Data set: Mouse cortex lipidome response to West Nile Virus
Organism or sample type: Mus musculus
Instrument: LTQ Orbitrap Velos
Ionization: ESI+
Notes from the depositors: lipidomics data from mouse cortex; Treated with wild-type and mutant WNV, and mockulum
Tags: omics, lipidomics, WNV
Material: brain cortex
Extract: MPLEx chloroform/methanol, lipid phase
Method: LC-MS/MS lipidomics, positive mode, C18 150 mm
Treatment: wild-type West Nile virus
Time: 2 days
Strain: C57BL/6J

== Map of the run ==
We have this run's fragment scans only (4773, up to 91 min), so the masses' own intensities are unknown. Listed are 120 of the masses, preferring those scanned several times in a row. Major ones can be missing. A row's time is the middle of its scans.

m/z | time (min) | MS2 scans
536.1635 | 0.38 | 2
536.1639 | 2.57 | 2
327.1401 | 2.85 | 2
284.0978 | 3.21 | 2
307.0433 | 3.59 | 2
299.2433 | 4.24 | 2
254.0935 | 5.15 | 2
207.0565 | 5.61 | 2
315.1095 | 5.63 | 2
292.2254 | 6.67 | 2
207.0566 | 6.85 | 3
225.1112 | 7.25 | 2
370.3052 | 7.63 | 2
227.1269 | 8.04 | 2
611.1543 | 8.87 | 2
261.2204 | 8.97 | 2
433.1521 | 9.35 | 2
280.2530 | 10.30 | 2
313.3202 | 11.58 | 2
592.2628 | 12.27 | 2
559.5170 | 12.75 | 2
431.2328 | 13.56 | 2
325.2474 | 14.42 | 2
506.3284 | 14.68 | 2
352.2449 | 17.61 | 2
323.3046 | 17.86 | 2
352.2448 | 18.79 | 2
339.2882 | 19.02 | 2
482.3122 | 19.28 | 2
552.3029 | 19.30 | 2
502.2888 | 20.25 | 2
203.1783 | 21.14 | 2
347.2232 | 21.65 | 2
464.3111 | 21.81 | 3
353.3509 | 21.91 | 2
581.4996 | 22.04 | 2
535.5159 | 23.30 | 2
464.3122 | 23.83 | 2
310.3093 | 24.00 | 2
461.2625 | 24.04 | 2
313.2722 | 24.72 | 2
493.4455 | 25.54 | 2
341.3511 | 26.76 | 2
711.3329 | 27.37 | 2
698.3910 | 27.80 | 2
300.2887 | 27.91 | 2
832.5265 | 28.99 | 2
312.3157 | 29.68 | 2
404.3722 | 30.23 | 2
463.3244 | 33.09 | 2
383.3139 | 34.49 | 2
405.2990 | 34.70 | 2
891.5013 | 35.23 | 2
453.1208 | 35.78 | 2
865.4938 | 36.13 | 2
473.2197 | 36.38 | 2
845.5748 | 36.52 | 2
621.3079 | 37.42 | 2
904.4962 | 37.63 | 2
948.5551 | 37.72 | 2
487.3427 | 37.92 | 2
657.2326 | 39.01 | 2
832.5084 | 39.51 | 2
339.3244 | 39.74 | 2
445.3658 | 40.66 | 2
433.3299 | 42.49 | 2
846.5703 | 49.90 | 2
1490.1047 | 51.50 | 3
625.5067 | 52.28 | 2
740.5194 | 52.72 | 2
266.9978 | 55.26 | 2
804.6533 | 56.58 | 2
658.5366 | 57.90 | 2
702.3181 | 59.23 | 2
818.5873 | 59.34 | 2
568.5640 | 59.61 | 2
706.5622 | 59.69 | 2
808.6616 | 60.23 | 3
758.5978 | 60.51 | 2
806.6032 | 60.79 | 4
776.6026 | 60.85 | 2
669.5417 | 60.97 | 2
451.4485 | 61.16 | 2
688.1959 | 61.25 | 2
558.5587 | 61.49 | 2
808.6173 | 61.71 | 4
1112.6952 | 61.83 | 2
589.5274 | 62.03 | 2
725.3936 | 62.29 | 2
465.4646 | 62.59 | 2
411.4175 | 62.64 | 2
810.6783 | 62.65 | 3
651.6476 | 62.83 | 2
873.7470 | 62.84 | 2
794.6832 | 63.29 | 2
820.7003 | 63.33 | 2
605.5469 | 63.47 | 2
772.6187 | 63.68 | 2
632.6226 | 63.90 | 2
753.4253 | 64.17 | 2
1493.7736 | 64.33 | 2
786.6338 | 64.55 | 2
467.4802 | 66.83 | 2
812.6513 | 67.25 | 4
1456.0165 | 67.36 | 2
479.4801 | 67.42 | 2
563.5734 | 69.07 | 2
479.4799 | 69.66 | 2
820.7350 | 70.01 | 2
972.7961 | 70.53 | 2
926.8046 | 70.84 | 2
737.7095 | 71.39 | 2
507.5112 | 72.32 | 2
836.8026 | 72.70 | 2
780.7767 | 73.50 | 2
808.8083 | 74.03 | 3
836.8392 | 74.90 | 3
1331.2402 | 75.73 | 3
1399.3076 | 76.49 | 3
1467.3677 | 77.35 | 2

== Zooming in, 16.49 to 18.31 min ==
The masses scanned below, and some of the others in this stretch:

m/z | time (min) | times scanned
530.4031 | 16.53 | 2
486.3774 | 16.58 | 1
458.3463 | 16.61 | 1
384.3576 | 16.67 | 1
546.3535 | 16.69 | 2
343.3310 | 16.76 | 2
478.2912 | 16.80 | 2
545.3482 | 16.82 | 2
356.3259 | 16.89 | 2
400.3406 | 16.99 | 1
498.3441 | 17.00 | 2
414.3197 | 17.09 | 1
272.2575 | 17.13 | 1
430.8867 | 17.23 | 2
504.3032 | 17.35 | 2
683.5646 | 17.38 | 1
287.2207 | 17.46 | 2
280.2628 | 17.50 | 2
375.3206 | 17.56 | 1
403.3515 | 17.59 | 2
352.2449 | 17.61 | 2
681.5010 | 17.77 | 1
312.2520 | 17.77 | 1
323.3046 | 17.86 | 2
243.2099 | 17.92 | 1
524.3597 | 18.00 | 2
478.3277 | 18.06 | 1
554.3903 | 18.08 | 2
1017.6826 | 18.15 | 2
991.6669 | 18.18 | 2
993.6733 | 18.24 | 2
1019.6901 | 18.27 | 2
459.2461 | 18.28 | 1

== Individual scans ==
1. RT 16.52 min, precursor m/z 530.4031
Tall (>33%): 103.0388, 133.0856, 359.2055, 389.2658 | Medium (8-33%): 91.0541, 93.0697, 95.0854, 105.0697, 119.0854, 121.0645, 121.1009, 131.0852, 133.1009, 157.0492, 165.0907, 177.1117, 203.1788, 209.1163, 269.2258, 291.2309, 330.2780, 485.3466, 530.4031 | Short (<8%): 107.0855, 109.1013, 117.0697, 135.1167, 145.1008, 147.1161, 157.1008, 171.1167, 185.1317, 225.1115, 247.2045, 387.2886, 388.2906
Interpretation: Ion C29H56NO7+, likely [M+NH4]+ of C29H52O7; structure open. Estimated probability 0.71.
Structure candidates for C29H52O7 [M+NH4]+, most likely first: CCCCCCCCCc1ccc(OCCOCCOCCOCCOCCOCCOCC)cc1 (7%); CCCCCCCCCCCc1ccc(OCCOCCOCCOCCOCCOCCO)cc1 (in silico) (3%); CC(C)OCCOCCOCCOCCOCCOCCOc1ccc(C(C)(C)CC(C)(C)C)cc1 (in silico) (3%); not listed (87%)
Assigned peaks: 91.0541 C7H7+; 93.0697 C7H9+; 95.0854 C7H11+; 103.0388 C4H7O3+; 105.0697 C8H9+; 107.0855 C8H11+; 109.1013 C8H13+; 117.0697 C9H9+; 119.0854 C9H11+; 121.0645 C8H9O+; 121.1009 C9H13+; 131.0852 C10H11+; 133.1009 C10H13+; 135.1167 C10H15+; 145.1008 C11H13+; 147.1161 C11H15+; 157.0492 C7H9O4+; 157.1008 C12H13+; 165.0907 C10H13O2+; 171.1167 C13H15+; 185.1317 C14H17+; 203.1788 C15H23+; 209.1163 C12H17O3+; 225.1115 C12H17O4+; 247.2045 C17H27O+; 269.2258 C20H29+; 291.2309 C19H31O2+; 359.2055 C18H31O7+; 485.3466 C27H49O7+ loss of C2H7N; 530.4031 C29H56NO7+ precursor

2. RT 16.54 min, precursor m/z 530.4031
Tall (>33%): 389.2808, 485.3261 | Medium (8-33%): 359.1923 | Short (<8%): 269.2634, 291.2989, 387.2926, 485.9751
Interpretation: Best ion formula, uncertain: C29H56NO7+. This scan alone may not settle the call.

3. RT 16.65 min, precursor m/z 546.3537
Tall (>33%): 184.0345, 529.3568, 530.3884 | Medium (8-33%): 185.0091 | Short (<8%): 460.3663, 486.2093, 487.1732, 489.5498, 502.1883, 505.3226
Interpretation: The ion is C28H53NO7P+. This scan alone may not settle the call. Much of the strong signal is not assigned to this ion.

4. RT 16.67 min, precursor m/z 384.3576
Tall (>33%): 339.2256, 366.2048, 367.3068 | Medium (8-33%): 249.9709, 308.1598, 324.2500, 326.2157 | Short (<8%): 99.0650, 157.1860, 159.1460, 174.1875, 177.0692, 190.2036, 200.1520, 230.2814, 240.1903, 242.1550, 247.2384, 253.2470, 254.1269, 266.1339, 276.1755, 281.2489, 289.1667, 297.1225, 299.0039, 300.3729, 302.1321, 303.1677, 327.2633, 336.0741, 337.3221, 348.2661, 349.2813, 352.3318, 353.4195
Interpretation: Best ion formula, uncertain: C22H46N3O2+. This scan alone may not settle the call. Much of the strong signal is not assigned to this ion.

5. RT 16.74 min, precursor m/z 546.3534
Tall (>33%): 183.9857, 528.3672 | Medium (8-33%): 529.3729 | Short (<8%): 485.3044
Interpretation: The ion is C28H53NO7P+. This scan alone may not settle the call. Much of the strong signal is not assigned to this ion.

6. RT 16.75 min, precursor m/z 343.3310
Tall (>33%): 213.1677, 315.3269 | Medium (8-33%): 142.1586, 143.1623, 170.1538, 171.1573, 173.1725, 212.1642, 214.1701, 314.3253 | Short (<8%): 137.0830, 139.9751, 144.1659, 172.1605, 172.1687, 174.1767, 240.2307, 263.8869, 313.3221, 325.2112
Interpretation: Best ion formula, uncertain: C20H43N2O2+. This scan alone may not settle the call.

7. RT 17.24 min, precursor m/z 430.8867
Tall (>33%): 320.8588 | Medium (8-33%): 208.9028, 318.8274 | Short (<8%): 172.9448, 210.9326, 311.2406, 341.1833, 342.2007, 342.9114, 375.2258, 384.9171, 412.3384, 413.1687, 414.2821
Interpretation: Reads as inorganic or metal-containing ion. This scan alone may not settle the call. Estimated probability 0.78.

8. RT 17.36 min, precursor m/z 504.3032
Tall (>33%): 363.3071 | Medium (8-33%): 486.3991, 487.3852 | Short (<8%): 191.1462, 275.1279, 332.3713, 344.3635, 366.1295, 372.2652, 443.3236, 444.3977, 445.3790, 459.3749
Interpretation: Best ion formula, uncertain: C23H48NNaO7P+. This scan alone may not settle the call.

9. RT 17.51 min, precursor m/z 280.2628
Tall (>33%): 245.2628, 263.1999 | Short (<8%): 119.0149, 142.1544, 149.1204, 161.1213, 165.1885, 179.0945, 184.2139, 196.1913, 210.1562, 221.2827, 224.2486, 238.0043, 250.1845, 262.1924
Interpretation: The ion is C18H34NO+. This scan alone may not settle the call. Much of the strong signal is not assigned to this ion.

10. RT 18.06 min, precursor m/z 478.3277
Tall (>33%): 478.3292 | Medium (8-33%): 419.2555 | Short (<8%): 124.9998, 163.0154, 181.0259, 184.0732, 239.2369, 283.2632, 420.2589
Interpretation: The ion is C24H49NO6P+. Estimated probability 0.99. Class: Glycerophospholipids.
Assigned peaks: 124.9998 C2H6O4P+; 163.0154 C5H8O4P+; 181.0259 C5H10O5P+; 184.0732 C5H15NO4P+; 239.2369 C16H31O+; 283.2632 C18H35O2+; 419.2555 C21H40O6P+ loss of C3H9N; 478.3292 C24H49NO6P+ precursor

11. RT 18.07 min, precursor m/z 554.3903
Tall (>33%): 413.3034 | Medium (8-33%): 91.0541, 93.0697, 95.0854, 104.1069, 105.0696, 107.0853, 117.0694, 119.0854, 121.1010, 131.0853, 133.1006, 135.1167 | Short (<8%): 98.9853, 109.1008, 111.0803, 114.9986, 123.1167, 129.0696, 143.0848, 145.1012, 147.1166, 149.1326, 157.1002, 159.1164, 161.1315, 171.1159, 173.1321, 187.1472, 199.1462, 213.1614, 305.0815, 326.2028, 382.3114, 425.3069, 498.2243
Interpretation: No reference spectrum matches. Formula: undetermined. By mass alone: 171.1159 C13H15+, 159.1164 C12H15+, 147.1166 C11H15+, 145.1012 C11H13+, 143.0848 C11H11+, 135.1167 C10H15+, 133.1006 C10H13+, 131.0853 C10H11+, 129.0696 C10H9+, 121.1010 C9H13+, 119.0854 C9H11+, 117.0694 C9H9+, 109.1008 C8H13+, 107.0853 C8H11+, 105.0696 C8H9+, 104.1069 C5H14NO+, 95.0854 C7H11+, 93.0697 C7H9+, 91.0541 C7H7+.

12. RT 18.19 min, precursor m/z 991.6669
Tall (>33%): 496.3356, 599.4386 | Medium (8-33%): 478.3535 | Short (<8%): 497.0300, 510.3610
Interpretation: The ion is C48H101N2O14P2+. This scan alone may not settle the call. Estimated probability 0.97.
Assigned peaks: 478.3535 C28H48NO5+; 599.4386 C29H64N2O8P+

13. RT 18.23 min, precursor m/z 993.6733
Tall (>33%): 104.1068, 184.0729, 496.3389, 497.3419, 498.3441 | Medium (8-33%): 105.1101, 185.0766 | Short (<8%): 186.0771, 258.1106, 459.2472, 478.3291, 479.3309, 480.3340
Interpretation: Best ion formula, uncertain: C48H101N2O14P2+. What was isolated is the M+2 isotope of that ion. Estimated probability 0.67.

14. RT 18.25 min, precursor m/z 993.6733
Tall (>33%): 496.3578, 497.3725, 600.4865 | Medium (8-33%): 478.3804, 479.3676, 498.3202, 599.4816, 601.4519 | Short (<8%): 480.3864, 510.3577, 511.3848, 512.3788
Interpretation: Best ion formula, uncertain: C48H101N2O14P2+. What was isolated is the M+2 isotope of that ion. Estimated probability 0.74.

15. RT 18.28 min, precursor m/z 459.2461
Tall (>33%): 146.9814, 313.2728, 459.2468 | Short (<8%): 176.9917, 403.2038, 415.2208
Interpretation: [M+Na]+ of C21H41O7P; a weak lead is C=COP(=O)(O)OCC(O)COC(=O)CCCCCCCCCCCCCCC or something close to it. Estimated probability 0.51. Class: Glycerophospholipids.
Structure candidates for C21H41O7P [M+Na]+, most likely first: C=COP(=O)(O)OCC(O)COC(=O)CCCCCCCCCCCCCCC (25%); CCCCCCCCCCCCCCCC(=O)OCC(O)COP1(=O)OCCO1 (in silico) (10%); not listed (65%)
Assigned peaks: 146.9814 C2H5NaO4P+; 313.2728 C19H37O3+; 415.2208 C19H37NaO6P+ loss of C2H4O; 459.2468 C21H41NaO7P+ precursor

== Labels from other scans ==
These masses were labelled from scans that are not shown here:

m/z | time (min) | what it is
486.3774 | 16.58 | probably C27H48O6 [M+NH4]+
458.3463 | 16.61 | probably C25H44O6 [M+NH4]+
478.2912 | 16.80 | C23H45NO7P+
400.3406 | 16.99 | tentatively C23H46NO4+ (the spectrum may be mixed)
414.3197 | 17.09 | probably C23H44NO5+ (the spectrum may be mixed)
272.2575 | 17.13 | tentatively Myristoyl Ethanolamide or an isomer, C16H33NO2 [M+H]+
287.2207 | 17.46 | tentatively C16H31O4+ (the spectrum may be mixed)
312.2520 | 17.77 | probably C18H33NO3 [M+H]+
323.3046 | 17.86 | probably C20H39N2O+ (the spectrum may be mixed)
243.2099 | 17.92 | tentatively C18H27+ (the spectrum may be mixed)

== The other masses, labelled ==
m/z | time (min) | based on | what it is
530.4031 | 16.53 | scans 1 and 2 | probably C29H52O7 [M+NH4]+
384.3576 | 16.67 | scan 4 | tentatively C22H46N3O2+ (the spectrum may be mixed)
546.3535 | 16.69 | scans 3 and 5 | probably C28H53NO7P+ (the spectrum may be mixed)
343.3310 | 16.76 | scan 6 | tentatively C20H43N2O2+
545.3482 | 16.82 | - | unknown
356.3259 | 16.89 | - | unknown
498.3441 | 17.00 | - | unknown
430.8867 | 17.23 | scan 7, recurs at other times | probably an inorganic or metal-containing ion (perhaps background, or a peak's tail)
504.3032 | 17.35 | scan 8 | tentatively C23H48NNaO7P+
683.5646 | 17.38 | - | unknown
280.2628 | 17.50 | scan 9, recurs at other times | probably C18H34NO+ (the spectrum may be mixed) (perhaps background, or a peak's tail)
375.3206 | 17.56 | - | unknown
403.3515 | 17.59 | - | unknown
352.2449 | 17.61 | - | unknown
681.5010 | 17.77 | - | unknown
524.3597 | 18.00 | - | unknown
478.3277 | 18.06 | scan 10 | C24H49NO6P+
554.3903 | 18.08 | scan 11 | unknown
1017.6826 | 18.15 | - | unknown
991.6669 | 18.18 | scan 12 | probably C48H101N2O14P2+
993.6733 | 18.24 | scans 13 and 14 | perhaps an isotope peak of C48H101N2O14P2+
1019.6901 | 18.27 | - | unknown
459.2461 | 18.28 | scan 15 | tentatively C=COP(=O)(O)OCC(O)COC(=O)CCCCCCCCCCCCCCC or an isomer, C21H41O7P [M+Na]+